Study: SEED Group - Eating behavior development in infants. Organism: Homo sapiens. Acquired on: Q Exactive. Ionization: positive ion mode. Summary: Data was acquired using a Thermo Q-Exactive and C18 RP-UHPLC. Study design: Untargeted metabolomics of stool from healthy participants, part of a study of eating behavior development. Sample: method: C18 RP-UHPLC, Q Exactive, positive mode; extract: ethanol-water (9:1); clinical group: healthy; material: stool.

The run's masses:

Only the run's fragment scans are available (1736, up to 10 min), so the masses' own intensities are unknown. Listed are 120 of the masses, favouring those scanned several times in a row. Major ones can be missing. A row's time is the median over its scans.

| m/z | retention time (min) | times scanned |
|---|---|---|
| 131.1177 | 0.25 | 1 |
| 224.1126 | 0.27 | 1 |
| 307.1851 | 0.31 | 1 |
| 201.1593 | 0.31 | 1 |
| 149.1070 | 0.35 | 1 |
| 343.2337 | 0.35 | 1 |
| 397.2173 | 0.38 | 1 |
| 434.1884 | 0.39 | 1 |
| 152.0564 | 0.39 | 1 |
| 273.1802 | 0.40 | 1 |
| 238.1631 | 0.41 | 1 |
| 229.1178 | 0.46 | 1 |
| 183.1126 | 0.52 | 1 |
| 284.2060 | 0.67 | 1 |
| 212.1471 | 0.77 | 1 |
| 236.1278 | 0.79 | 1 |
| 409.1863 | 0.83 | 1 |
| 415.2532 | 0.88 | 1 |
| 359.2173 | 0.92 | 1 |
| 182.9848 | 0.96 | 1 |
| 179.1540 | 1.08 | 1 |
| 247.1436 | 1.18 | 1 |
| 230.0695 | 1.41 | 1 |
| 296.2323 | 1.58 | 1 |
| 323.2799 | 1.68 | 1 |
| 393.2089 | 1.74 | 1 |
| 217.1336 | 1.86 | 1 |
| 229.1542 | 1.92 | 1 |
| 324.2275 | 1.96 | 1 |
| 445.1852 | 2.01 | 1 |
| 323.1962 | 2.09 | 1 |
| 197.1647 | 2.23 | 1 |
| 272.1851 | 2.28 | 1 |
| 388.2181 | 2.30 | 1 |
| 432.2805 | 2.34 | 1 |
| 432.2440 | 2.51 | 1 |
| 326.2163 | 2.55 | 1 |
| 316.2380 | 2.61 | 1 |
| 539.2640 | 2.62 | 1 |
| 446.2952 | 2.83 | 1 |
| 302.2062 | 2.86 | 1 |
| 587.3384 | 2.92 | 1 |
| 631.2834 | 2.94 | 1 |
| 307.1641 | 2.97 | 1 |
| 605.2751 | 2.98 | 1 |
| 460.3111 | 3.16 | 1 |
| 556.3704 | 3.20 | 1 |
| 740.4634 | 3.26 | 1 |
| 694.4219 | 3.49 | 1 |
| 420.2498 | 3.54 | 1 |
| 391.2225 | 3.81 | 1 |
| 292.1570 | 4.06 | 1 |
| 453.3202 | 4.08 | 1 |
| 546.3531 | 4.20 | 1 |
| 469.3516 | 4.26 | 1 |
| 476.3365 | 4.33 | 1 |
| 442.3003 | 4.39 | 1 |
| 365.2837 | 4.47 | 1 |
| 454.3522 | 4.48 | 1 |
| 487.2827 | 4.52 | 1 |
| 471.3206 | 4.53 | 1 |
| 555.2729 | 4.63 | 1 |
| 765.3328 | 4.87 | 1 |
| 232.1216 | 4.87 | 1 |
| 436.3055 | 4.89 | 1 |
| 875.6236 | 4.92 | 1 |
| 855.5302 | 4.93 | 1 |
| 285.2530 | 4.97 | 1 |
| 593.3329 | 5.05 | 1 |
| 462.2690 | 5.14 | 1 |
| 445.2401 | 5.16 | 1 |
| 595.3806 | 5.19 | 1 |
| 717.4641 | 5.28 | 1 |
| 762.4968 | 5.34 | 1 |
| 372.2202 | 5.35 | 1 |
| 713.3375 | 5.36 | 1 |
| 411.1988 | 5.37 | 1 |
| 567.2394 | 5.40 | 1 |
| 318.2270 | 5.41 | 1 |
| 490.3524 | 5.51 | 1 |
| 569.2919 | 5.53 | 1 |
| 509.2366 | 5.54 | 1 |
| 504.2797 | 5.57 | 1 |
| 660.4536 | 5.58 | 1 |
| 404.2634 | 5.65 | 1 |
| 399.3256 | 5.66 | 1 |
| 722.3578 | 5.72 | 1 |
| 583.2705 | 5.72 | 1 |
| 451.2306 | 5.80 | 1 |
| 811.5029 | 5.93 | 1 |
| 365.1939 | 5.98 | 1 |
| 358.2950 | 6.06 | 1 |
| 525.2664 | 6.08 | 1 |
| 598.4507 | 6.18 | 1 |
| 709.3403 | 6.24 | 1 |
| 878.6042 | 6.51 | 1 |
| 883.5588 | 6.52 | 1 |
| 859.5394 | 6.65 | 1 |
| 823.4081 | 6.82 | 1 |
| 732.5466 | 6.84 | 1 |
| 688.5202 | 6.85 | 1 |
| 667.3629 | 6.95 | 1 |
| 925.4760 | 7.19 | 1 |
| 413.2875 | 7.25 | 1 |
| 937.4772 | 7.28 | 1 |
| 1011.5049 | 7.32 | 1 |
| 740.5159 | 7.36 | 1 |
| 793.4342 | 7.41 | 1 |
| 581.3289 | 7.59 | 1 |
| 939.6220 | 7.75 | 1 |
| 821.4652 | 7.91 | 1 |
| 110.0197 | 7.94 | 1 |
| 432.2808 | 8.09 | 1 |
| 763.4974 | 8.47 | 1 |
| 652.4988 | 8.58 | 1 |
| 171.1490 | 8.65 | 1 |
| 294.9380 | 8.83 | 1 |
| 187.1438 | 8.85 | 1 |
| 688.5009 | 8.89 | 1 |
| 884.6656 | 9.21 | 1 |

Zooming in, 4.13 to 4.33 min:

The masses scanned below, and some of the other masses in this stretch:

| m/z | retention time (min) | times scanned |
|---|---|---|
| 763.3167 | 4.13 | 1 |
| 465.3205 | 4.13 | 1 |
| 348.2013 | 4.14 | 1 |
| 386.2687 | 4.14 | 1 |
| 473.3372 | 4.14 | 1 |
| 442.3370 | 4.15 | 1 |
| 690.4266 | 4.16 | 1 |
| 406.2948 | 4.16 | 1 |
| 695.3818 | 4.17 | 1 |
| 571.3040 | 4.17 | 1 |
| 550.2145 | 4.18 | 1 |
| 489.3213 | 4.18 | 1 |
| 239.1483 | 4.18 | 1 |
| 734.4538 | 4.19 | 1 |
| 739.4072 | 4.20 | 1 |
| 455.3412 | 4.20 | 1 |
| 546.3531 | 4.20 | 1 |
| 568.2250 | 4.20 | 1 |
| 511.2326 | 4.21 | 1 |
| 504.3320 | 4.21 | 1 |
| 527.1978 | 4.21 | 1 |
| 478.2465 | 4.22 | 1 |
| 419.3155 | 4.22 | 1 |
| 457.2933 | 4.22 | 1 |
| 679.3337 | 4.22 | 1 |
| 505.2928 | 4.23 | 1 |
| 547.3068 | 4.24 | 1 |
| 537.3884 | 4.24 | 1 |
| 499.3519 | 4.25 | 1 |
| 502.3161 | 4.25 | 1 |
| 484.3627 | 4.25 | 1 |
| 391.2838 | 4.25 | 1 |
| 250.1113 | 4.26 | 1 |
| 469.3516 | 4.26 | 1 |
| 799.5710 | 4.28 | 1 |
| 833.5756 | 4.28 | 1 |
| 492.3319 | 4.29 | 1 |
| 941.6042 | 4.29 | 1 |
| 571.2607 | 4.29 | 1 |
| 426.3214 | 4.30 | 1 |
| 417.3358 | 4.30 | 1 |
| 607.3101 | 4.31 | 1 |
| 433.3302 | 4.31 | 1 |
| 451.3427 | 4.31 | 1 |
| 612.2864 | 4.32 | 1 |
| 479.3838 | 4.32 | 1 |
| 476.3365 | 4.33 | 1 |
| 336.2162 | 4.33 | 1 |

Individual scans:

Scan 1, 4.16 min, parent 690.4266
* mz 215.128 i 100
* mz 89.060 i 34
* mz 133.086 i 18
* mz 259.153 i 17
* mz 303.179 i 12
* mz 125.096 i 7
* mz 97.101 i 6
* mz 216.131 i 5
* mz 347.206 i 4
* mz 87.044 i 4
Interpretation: C31H64NO15+; most likely C31H60O15 as [M+NH4]+. No structure assigned. Confidence 0.96.
Assigned peaks: m/z 87.044 C4H7O2+; m/z 89.060 C4H9O2+; m/z 97.101 C7H13+; m/z 125.096 C8H13O+; m/z 215.128 C11H19O4+; m/z 259.153 C13H23O5+; m/z 303.179 C15H27O6+; m/z 347.206 C17H31O7+
Structure candidates for C31H60O15 [M+NH4]+, most likely first: O=C(O)CCCCCCCC(=O)OCCOCCOCCOCCOCCOCCOCCOCCOCCOCCOCCO (in silico) (0.20); not listed (0.80)

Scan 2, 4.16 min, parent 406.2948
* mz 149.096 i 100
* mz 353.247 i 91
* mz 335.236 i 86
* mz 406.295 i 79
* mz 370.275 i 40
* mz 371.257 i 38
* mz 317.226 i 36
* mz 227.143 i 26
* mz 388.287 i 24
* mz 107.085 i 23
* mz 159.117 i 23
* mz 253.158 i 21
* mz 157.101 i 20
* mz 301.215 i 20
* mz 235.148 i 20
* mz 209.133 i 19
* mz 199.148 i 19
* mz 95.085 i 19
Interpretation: The ion is C24H40NO4+. Confidence 1.00. Likely class: Steroids and steroid derivatives.
Assigned peaks: m/z 95.085 C7H11+; m/z 107.085 C8H11+; m/z 149.096 C10H13O+; m/z 157.101 C12H13+; m/z 159.117 C12H15+; m/z 199.148 C15H19+; m/z 209.133 C16H17+; m/z 301.215 C20H29O2+ loss of C4H11NO2; m/z 317.226 C24H29+; m/z 335.236 C24H31O+; m/z 353.247 C24H33O2+ loss of 2 H2O + NH3; m/z 371.257 C24H35O3+ loss of H2O + NH3; m/z 406.295 C24H40NO4+ (precursor)

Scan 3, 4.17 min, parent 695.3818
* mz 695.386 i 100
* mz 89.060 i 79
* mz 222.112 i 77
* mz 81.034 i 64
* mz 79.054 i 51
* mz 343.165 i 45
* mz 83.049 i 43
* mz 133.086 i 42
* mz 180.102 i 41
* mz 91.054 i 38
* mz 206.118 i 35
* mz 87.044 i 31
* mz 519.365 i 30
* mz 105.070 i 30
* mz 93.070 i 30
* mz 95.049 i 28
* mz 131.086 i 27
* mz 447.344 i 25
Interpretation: Appears at about the same time as scan 1, and the two masses fit one molecule, C31H60O15, as [M+NH4]+ there and [M+Na]+ here. Without that clue: By mass alone: 131.086 C10H11+, 105.070 C8H9+, 95.049 C6H7O+, 93.070 C7H9+, 91.054 C7H7+, 89.060 C4H9O2+, 87.044 C4H7O2+, 83.049 C5H7O+, 81.034 C5H5O+, 79.054 C6H7+. Possible markers: 91.054 (benzyl or tropylium), 89.060 (polyethylene glycol unit).

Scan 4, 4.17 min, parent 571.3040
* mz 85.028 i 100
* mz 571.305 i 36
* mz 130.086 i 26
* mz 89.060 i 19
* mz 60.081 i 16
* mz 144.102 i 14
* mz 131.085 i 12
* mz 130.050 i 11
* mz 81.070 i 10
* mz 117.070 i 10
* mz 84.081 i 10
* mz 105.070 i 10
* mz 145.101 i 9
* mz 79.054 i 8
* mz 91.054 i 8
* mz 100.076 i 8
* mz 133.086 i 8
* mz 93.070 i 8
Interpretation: Ion formula probably C28H47N2O8S+. Another ion of the same compound would help confirm this. Confidence 0.75.
Assigned peaks: m/z 60.081 C3H10N+; m/z 79.054 C6H7+; m/z 81.070 C6H9+; m/z 84.081 C5H10N+; m/z 85.028 C4H5O2+; m/z 91.054 C7H7+; m/z 93.070 C7H9+; m/z 100.076 C5H10NO+; m/z 105.070 C8H9+; m/z 117.070 C9H9+; m/z 130.050 C5H8NO3+; m/z 130.086 C6H12NO2+; m/z 131.085 C10H11+; m/z 144.102 C7H14NO2+; m/z 145.101 C11H13+; m/z 571.305 C28H47N2O8S+ (precursor)

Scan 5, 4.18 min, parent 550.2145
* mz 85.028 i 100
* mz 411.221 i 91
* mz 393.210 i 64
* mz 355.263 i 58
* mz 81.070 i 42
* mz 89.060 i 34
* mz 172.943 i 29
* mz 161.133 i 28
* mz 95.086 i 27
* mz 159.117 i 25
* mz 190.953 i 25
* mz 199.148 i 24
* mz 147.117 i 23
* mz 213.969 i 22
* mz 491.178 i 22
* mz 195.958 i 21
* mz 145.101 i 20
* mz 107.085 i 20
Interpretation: By mass alone: 161.133 C12H17+, 159.117 C12H15+, 147.117 C11H15+, 145.101 C11H13+, 107.085 C8H11+, 95.086 C7H11+, 89.060 C4H9O2+, 85.028 C4H5O2+, 81.070 C6H9+. Possible markers: 89.060 (polyethylene glycol unit).

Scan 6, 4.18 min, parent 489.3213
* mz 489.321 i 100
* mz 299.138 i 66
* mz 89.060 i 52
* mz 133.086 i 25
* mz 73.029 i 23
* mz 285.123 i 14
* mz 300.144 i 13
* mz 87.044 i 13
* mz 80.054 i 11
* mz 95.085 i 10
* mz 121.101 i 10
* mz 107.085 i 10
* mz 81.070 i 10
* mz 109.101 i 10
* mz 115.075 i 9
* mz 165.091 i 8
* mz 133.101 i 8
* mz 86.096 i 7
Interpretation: By mass alone: 165.091 C10H13O2+, 121.101 C9H13+, 115.075 C6H11O2+, 109.101 C8H13+, 107.085 C8H11+, 95.085 C7H11+, 89.060 C4H9O2+, 87.044 C4H7O2+, 86.096 C5H12N+, 81.070 C6H9+, 73.029 C3H5O2+. Possible markers: 89.060 (polyethylene glycol unit).

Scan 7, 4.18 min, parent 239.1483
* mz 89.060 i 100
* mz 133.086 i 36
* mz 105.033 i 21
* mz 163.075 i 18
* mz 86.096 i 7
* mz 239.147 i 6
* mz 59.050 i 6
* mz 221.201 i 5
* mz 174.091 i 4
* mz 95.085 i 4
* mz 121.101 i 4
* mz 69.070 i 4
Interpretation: [M+H]+ of C10H22O6; probably pentaethylene glycol, OCCOCCOCCOCCOCCO or a near isomer. Confidence 0.71. Likely class: Organooxygen compounds.
Assigned peaks: m/z 59.050 C3H7O+ loss of C7H16O5; m/z 69.070 C5H9+; m/z 89.060 C4H9O2+ loss of C6H14O4; m/z 95.085 C7H11+; m/z 105.033 C7H5O+; m/z 121.101 C9H13+; m/z 239.147 C10H23O6+ (precursor)
Structure candidates for C10H22O6 [M+H]+, most likely first: pentaethylene glycol, OCCOCCOCCOCCOCCO (0.33); not listed (0.67)

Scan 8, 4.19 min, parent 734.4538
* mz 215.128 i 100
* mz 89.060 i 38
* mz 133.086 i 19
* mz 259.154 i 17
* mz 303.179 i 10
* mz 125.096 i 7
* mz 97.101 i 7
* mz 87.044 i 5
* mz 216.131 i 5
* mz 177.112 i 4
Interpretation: C33H68NO16+; most likely C33H64O16 as [M+NH4]+. No structure assigned. Confidence 0.85.
Assigned peaks: m/z 87.044 C4H7O2+; m/z 89.060 C4H9O2+; m/z 97.101 C7H13+; m/z 125.096 C8H13O+; m/z 177.112 C8H17O4+; m/z 215.128 C11H19O4+; m/z 259.154 C13H23O5+; m/z 303.179 C15H27O6+

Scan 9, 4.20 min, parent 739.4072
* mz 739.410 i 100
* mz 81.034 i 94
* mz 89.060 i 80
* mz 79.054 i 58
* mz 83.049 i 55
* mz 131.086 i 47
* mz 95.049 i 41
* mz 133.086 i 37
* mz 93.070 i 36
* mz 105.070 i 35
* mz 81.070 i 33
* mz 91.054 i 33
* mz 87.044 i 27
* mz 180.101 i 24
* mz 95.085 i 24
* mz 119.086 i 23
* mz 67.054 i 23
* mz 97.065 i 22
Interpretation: Elutes with scan 8, and together they fit one molecule, C33H64O16, as [M+NH4]+ there and [M+Na]+ here. That would make the ion C33H64NaO16+.
Assigned peaks: m/z 67.054 C5H7+; m/z 79.054 C6H7+; m/z 81.034 C5H5O+; m/z 81.070 C6H9+; m/z 83.049 C5H7O+; m/z 87.044 C4H7O2+; m/z 89.060 C4H9O2+; m/z 91.054 C7H7+; m/z 93.070 C7H9+; m/z 95.049 C6H7O+; m/z 95.085 C7H11+; m/z 97.065 C6H9O+; m/z 105.070 C8H9+; m/z 119.086 C9H11+; m/z 131.086 C10H11+; m/z 739.410 C33H64NaO16+ (precursor)

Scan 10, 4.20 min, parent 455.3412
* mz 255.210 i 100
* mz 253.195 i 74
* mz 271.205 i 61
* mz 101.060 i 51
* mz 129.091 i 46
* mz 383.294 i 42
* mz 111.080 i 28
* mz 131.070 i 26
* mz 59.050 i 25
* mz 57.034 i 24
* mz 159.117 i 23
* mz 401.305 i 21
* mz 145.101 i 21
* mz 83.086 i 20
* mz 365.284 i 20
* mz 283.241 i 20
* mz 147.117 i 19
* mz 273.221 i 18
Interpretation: By mass alone: 159.117 C12H15+, 147.117 C11H15+, 145.101 C11H13+, 131.070 C6H11O3+, 129.091 C7H13O2+, 111.080 C7H11O+, 101.060 C5H9O2+, 83.086 C6H11+, 59.050 C3H7O+, 57.034 C3H5O+.

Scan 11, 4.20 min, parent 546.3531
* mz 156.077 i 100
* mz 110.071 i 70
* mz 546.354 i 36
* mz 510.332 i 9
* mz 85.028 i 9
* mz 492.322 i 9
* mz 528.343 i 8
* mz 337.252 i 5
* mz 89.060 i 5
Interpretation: [M+H]+, C30H47N3O6, CC(CCC(=O)NC(Cc1c[nH]cn1)C(=O)O)C1CCC2C3C(O)CC4CC(O)CCC4(C)C3CC(O)C12C, His-CA [level 2] Ambiguous: His-bMCA (CC(CCC(=O)NC(Cc1c[nH]cn1)C(=O)O)C1CCC2C3C(O)C(O)C4CC(O)CCC4(C)C3CCC12C) fits too.
Assigned peaks: m/z 110.071 C5H8N3+; m/z 156.077 C6H10N3O2+; m/z 337.252 C24H33O+; m/z 492.322 C30H42N3O3+ loss of 3 H2O; m/z 510.332 C30H44N3O4+ loss of 2 H2O; m/z 528.343 C30H46N3O5+ loss of H2O; m/z 546.354 C30H48N3O6+ (precursor)

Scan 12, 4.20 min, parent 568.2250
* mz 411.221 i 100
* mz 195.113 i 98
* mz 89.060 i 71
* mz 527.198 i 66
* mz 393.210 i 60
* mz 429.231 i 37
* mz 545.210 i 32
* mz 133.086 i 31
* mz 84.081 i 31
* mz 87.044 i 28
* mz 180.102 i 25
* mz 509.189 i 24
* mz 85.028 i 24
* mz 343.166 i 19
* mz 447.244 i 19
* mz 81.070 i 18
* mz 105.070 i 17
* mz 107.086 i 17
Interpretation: By mass alone: 107.086 C8H11+, 105.070 C8H9+, 89.060 C4H9O2+, 87.044 C4H7O2+, 85.028 C4H5O2+, 84.081 C5H10N+, 81.070 C6H9+. Possible markers: 89.060 (polyethylene glycol unit), 84.081 (lysine or pipecolate immonium).

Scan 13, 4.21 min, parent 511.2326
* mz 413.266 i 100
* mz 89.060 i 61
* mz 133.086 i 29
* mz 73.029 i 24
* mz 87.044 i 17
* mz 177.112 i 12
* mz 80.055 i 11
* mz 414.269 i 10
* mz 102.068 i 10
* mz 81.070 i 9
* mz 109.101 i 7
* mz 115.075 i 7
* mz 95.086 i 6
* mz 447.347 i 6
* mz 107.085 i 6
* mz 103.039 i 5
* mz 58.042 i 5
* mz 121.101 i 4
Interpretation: C24H40NaO8S+; most likely C24H40O8S as [M+Na]+. No structure assigned. Confidence 0.96. Likely class: Steroids and steroid derivatives.
Assigned peaks: m/z 73.029 C3H5O2+; m/z 81.070 C6H9+; m/z 87.044 C4H7O2+; m/z 89.060 C4H9O2+; m/z 95.086 C7H11+; m/z 103.039 C4H7O3+; m/z 107.085 C8H11+; m/z 109.101 C8H13+; m/z 115.075 C6H11O2+; m/z 121.101 C9H13+; m/z 177.112 C8H17O4+; m/z 413.266 C24H38NaO4+ loss of H2O4S

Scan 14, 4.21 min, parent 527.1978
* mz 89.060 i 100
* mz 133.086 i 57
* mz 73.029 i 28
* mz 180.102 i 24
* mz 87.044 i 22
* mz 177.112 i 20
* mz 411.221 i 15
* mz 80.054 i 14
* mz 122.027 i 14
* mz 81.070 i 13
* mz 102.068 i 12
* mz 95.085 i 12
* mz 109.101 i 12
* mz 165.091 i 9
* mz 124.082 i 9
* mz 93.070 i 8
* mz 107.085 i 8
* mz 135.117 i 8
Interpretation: By mass alone: 165.091 C10H13O2+, 135.117 C10H15+, 109.101 C8H13+, 107.085 C8H11+, 95.085 C7H11+, 93.070 C7H9+, 89.060 C4H9O2+, 87.044 C4H7O2+, 81.070 C6H9+, 73.029 C3H5O2+. Possible markers: 89.060 (polyethylene glycol unit).

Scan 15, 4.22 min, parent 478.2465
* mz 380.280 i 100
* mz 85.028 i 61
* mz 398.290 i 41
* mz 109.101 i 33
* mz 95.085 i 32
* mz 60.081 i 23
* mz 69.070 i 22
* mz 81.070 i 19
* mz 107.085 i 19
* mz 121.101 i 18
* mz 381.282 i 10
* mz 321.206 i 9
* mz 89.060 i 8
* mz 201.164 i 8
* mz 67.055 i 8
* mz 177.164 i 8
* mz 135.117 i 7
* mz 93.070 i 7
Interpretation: Ion formula probably C22H40NO8S+. Confidence 0.61.
Assigned peaks: m/z 60.081 C3H10N+; m/z 67.055 C5H7+; m/z 69.070 C5H9+; m/z 81.070 C6H9+; m/z 85.028 C4H5O2+; m/z 89.060 C4H9O2+; m/z 93.070 C7H9+; m/z 95.085 C7H11+; m/z 107.085 C8H11+; m/z 109.101 C8H13+; m/z 121.101 C9H13+; m/z 135.117 C10H15+; m/z 177.164 C13H21+; m/z 201.164 C15H21+; m/z 321.206 C19H29O4+; m/z 380.280 C22H38NO4+ loss of H2O4S; m/z 398.290 C22H40NO5+ loss of SO3

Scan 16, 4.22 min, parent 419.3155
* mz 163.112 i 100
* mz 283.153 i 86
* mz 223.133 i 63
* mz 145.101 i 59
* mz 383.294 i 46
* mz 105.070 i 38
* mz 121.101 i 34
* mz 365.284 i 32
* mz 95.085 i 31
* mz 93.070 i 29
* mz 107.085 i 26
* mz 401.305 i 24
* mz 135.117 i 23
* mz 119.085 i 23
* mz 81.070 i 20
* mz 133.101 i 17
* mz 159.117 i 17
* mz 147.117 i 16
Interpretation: The ion is C26H43O4+. Confidence 0.99.
Assigned peaks: m/z 81.070 C6H9+; m/z 93.070 C7H9+; m/z 95.085 C7H11+; m/z 105.070 C8H9+; m/z 107.085 C8H11+; m/z 119.085 C9H11+; m/z 121.101 C9H13+; m/z 135.117 C10H15+; m/z 145.101 C11H13+; m/z 147.117 C11H15+; m/z 159.117 C12H15+; m/z 163.112 C11H15O+; m/z 223.133 C13H19O3+ loss of C13H24O; m/z 365.284 C26H37O+ loss of 3 H2O; m/z 383.294 C26H39O2+ loss of 2 H2O; m/z 401.305 C26H41O3+ loss of H2O

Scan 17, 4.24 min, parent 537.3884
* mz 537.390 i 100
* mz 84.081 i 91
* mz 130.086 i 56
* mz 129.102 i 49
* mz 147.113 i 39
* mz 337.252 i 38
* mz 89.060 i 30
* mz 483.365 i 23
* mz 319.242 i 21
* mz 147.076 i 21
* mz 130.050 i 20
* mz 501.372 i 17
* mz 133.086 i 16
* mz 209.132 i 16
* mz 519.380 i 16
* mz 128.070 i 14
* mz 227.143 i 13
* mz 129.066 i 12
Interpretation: Tentative: Lys-CA (C30H52N2O6, [M+H]+), CC(CCC(=O)NC(CCCCN)C(=O)O)C1CCC2C3C(O)CC4CC(O)CCC4(C)C3CC(O)C12C, or a close isomer. Could also be Lys-bMCA (CC(CCC(=O)NC(CCCCN)C(=O)O)C1CCC2C3C(O)C(O)C4CC(O)CCC4(C)C3CCC12C).
Assigned peaks: m/z 84.081 C5H10N+; m/z 128.070 C6H10NO2+; m/z 129.102 C6H13N2O+; m/z 130.086 C6H12NO2+; m/z 147.113 C6H15N2O2+; m/z 209.132 C16H17+; m/z 227.143 C16H19O+; m/z 519.380 C30H51N2O5+ loss of H2O; m/z 537.390 C30H53N2O6+ (precursor)

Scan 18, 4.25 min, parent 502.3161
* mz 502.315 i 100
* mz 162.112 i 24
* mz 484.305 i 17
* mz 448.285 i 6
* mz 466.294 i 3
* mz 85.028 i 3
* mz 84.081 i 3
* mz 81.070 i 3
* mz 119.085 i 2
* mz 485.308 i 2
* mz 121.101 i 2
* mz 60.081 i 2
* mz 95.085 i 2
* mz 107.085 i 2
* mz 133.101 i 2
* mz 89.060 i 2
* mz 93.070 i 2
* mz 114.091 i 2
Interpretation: The ion is C29H44NO6+. Confidence 0.97.
Assigned peaks: m/z 60.081 C3H10N+; m/z 81.070 C6H9+; m/z 84.081 C5H10N+; m/z 85.028 C4H5O2+; m/z 93.070 C7H9+; m/z 95.085 C7H11+; m/z 107.085 C8H11+; m/z 114.091 C6H12NO+; m/z 119.085 C9H11+; m/z 121.101 C9H13+; m/z 162.112 C7H16NO3+; m/z 448.285 C29H38NO3+ loss of 3 H2O; m/z 466.294 C29H40NO4+ loss of 2 H2O; m/z 484.305 C29H42NO5+ loss of H2O; m/z 502.315 C29H44NO6+ (precursor)

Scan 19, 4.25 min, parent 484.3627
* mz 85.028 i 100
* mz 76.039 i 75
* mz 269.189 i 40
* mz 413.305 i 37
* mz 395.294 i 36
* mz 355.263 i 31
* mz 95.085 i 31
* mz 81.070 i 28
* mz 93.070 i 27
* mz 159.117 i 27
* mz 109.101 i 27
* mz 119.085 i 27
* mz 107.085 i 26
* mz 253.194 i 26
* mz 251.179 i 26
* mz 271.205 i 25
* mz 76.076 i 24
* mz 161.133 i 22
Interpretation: acylcarnitine; CAR 20:2;O2; C27H49NO6; [M+H]+.
Assigned peaks: m/z 76.039 C2H6NO2+; m/z 76.076 C3H10NO+; m/z 81.070 C6H9+; m/z 85.028 C4H5O2+; m/z 93.070 C7H9+; m/z 95.085 C7H11+; m/z 107.085 C8H11+; m/z 109.101 C8H13+; m/z 119.085 C9H11+; m/z 159.117 C12H15+; m/z 161.133 C12H17+; m/z 251.179 C19H23+; m/z 253.194 C19H25+; m/z 355.263 C24H35O2+; m/z 395.294 C27H39O2+; m/z 413.305 C27H41O3+

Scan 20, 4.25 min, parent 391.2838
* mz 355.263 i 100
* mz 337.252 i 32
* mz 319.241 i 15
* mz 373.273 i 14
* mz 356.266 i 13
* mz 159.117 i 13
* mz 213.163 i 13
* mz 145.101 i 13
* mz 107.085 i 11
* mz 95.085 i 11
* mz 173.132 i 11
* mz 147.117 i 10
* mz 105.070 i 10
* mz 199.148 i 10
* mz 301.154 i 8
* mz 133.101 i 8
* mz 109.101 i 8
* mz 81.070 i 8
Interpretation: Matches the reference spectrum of cholic acid. Formula C24H40O5, ion [M+H-H2O]+, structure CC(CCC(=O)O)C1CCC2C3C(O)CC4CC(O)CCC4(C)C3CC(O)C12C. Could also be 3a,4b,7a-trihydroxy-5b-cholanoic acid (CC(CCC(=O)O)C1CCC2C3C(O)CC4C(O)C(O)CCC4(C)C3CCC12C). Compound class: Lipids and lipid-like molecules > Steroids and steroid derivatives.
Assigned peaks: m/z 95.085 C7H11+; m/z 105.070 C8H9+; m/z 107.085 C8H11+; m/z 109.101 C8H13+; m/z 145.101 C11H13+; m/z 147.117 C11H15+; m/z 159.117 C12H15+; m/z 173.132 C13H17+; m/z 199.148 C15H19+ loss of C9H20O4; m/z 213.163 C16H21+ loss of C8H18O4; m/z 319.241 C24H31+; m/z 337.252 C24H33O+ loss of 3 H2O; m/z 355.263 C24H35O2+ loss of 2 H2O; m/z 373.273 C24H37O3+ loss of H2O

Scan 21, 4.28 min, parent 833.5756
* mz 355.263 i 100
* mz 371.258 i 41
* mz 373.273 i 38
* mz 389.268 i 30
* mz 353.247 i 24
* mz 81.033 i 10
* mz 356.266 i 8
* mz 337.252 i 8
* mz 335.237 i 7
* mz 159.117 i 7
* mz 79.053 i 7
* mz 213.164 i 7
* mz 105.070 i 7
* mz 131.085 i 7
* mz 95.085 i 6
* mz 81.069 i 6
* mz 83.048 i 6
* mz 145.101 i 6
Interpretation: By mass alone: 159.117 C12H15+, 145.101 C11H13+, 131.085 C10H11+, 105.070 C8H9+, 95.085 C7H11+.

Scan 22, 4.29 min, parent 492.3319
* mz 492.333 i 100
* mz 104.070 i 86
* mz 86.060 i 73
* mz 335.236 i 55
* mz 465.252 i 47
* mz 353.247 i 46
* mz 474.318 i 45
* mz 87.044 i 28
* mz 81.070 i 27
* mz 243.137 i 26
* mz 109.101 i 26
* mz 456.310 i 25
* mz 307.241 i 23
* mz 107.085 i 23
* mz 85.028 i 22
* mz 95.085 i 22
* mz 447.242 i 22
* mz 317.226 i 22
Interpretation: C28H46NO6+; most likely C28H45NO6 as [M+H]+. No structure assigned. Confidence 0.90. Likely class: Steroids and steroid derivatives.
Assigned peaks: m/z 81.070 C6H9+; m/z 85.028 C4H5O2+; m/z 86.060 C4H8NO+; m/z 87.044 C4H7O2+; m/z 95.085 C7H11+; m/z 104.070 C4H10NO2+; m/z 107.085 C8H11+; m/z 109.101 C8H13+; m/z 243.137 C16H19O2+; m/z 456.310 C28H42NO4+ loss of 2 H2O; m/z 492.333 C28H46NO6+ (precursor)
Structure candidates for C28H45NO6 [M+H]+, most likely first: CC(CCC(=O)NCCCC(=O)O)C1CCC2C3C(O)CC4CC(O)CCC4(C)C3CC(=O)C12C (in silico) (0.13); not listed (0.87)

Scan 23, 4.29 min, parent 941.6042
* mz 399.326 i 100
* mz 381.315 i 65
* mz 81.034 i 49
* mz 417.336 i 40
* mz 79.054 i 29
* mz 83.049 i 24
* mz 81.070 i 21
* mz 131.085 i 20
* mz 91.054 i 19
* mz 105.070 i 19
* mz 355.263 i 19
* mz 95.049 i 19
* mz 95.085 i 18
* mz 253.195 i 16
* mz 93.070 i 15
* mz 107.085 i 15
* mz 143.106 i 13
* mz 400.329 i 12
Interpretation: By mass alone: 143.106 C8H15O2+, 131.085 C10H11+, 107.085 C8H11+, 105.070 C8H9+, 95.085 C7H11+, 95.049 C6H7O+, 93.070 C7H9+, 91.054 C7H7+, 83.049 C5H7O+, 81.070 C6H9+, 81.034 C5H5O+, 79.054 C6H7+. Possible markers: 91.054 (benzyl or tropylium).

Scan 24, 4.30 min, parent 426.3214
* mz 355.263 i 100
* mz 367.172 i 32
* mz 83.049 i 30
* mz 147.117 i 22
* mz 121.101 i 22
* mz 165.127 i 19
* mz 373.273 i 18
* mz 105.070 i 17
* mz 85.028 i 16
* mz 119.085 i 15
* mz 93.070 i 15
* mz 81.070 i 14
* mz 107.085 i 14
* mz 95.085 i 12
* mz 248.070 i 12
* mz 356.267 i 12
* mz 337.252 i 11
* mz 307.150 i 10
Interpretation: Appears at about the same time as scan 20, and together they fit one molecule, C24H40O5, as [M+H-H2O]+ there and [M+NH4]+ here. [M+NH4]+ of C24H40O5; probably cholic acid, CC(CCC(=O)O)C1CCC2C3C(O)CC4CC(O)CCC4(C)C3CC(O)C12C or a near isomer. Confidence 0.87. Likely class: Steroids and steroid derivatives.
Assigned peaks: m/z 81.070 C6H9+; m/z 83.049 C5H7O+; m/z 85.028 C4H5O2+; m/z 93.070 C7H9+; m/z 95.085 C7H11+; m/z 105.070 C8H9+; m/z 107.085 C8H11+; m/z 119.085 C9H11+; m/z 121.101 C9H13+; m/z 147.117 C11H15+; m/z 165.127 C11H17O+; m/z 337.252 C24H33O+; m/z 355.263 C24H35O2+; m/z 373.273 C24H37O3+ loss of 2 H2O + NH3
Structure candidates for C24H40O5 [M+NH4]+, most likely first: cholic acid, CC(CCC(=O)O)C1CCC2C3C(O)CC4CC(O)CCC4(C)C3CC(O)C12C (0.22); avicholic acid, CC(CCC(=O)O)C1C(O)CC2C3C(O)CC4CC(O)CCC4(C)C3CCC21C (0.08); CC(CCC(=O)O)C1CC(O)C2C3CCC4CC(O)CCC4(C)C3C(O)CC12C (0.08); CC(CCC(=O)O)C1C(O)CC2C3C(O)CC4CCCCC4(C)C3CC(O)C21C (0.08); CC(CCC(=O)O)C1CCC2C3C(O)CC4CC(O)CCC4(C)C3C(O)CC12C (0.07); not listed (0.47)

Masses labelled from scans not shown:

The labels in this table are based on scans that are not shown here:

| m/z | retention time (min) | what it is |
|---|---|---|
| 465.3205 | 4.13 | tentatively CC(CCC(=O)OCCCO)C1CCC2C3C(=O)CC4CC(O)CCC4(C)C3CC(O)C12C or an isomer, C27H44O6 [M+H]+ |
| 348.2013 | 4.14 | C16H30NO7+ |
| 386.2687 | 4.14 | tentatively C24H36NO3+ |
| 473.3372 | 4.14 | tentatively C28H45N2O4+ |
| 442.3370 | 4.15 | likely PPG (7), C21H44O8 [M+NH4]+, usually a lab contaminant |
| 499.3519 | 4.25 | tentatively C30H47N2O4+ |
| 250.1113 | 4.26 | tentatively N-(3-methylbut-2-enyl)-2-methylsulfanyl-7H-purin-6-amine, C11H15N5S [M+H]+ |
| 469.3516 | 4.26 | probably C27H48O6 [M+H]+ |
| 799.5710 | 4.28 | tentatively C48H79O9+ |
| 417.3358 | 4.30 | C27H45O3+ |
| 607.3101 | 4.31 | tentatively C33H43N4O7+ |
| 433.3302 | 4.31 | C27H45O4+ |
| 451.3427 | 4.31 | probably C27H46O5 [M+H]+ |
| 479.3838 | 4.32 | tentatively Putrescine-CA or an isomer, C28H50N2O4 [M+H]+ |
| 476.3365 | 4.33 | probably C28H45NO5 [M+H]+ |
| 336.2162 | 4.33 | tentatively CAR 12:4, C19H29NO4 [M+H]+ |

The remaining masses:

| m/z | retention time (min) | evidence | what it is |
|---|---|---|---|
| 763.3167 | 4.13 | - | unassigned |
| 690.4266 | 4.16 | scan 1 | probably C31H60O15 [M+NH4]+, in a PEG-type series, so probably a contaminant |
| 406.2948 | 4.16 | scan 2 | C24H40NO4+ |
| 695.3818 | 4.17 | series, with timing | probably [M+Na]+ of the molecule that gives 690.4266 (C31H60O15), in a PEG-type series, so probably a contaminant |
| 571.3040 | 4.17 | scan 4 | tentatively C28H47N2O8S+ |
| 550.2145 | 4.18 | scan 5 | unassigned |
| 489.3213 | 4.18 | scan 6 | unassigned |
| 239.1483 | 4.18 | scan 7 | likely pentaethylene glycol or an isomer, C10H22O6 [M+H]+, usually a lab contaminant |
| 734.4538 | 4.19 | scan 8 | probably C33H64O16 [M+NH4]+, in a PEG-type series, so probably a contaminant |
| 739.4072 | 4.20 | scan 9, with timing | probably [M+Na]+ of the molecule that gives 734.4538 (C33H64O16), in a PEG-type series, so probably a contaminant |
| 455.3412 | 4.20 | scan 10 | unassigned |
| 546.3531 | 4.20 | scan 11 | putatively His-CA or an isomer, C30H47N3O6 [M+H]+ |
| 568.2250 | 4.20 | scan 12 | unassigned |
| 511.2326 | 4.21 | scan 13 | probably C24H40O8S [M+Na]+ |
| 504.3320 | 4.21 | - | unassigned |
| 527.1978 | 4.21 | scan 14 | unassigned |
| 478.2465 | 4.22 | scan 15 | tentatively C22H40NO8S+ |
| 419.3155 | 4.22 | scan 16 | C26H43O4+ |
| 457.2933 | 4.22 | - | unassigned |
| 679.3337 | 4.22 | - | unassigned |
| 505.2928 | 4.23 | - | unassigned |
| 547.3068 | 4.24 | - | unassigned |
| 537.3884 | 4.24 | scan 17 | tentatively Lys-CA or an isomer, C30H52N2O6 [M+H]+ |
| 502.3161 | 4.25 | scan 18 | C29H44NO6+ |
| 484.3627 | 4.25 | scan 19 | CAR 20:2;O2, C27H49NO6 [M+H]+ |
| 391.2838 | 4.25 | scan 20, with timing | probably [M+H-H2O]+ of the molecule that gives 426.3214 (likely cholic acid or an isomer) |
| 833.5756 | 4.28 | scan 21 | unassigned |
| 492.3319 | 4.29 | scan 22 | probably C28H45NO6 [M+H]+ |
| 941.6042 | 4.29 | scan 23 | unassigned |
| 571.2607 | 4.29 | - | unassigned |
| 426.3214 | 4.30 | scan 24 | likely cholic acid or an isomer, C24H40O5 [M+NH4]+ |
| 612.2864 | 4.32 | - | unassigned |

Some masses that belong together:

- At 4.16 min, 2 masses probably come from one molecule, C31H60O15, in a PEG-type series, so probably a contaminant: 690.4266 [M+NH4]+ and 695.3818 [M+Na]+.
- At 4.19 min, 2 masses probably come from one molecule, C33H64O16, in a PEG-type series, so probably a contaminant: 734.4538 [M+NH4]+ and 739.4072 [M+Na]+.
- At 4.30 min, 2 masses probably come from one molecule, likely cholic acid or an isomer (C24H40O5): 426.3214 [M+NH4]+ and 391.2838 [M+H-H2O]+.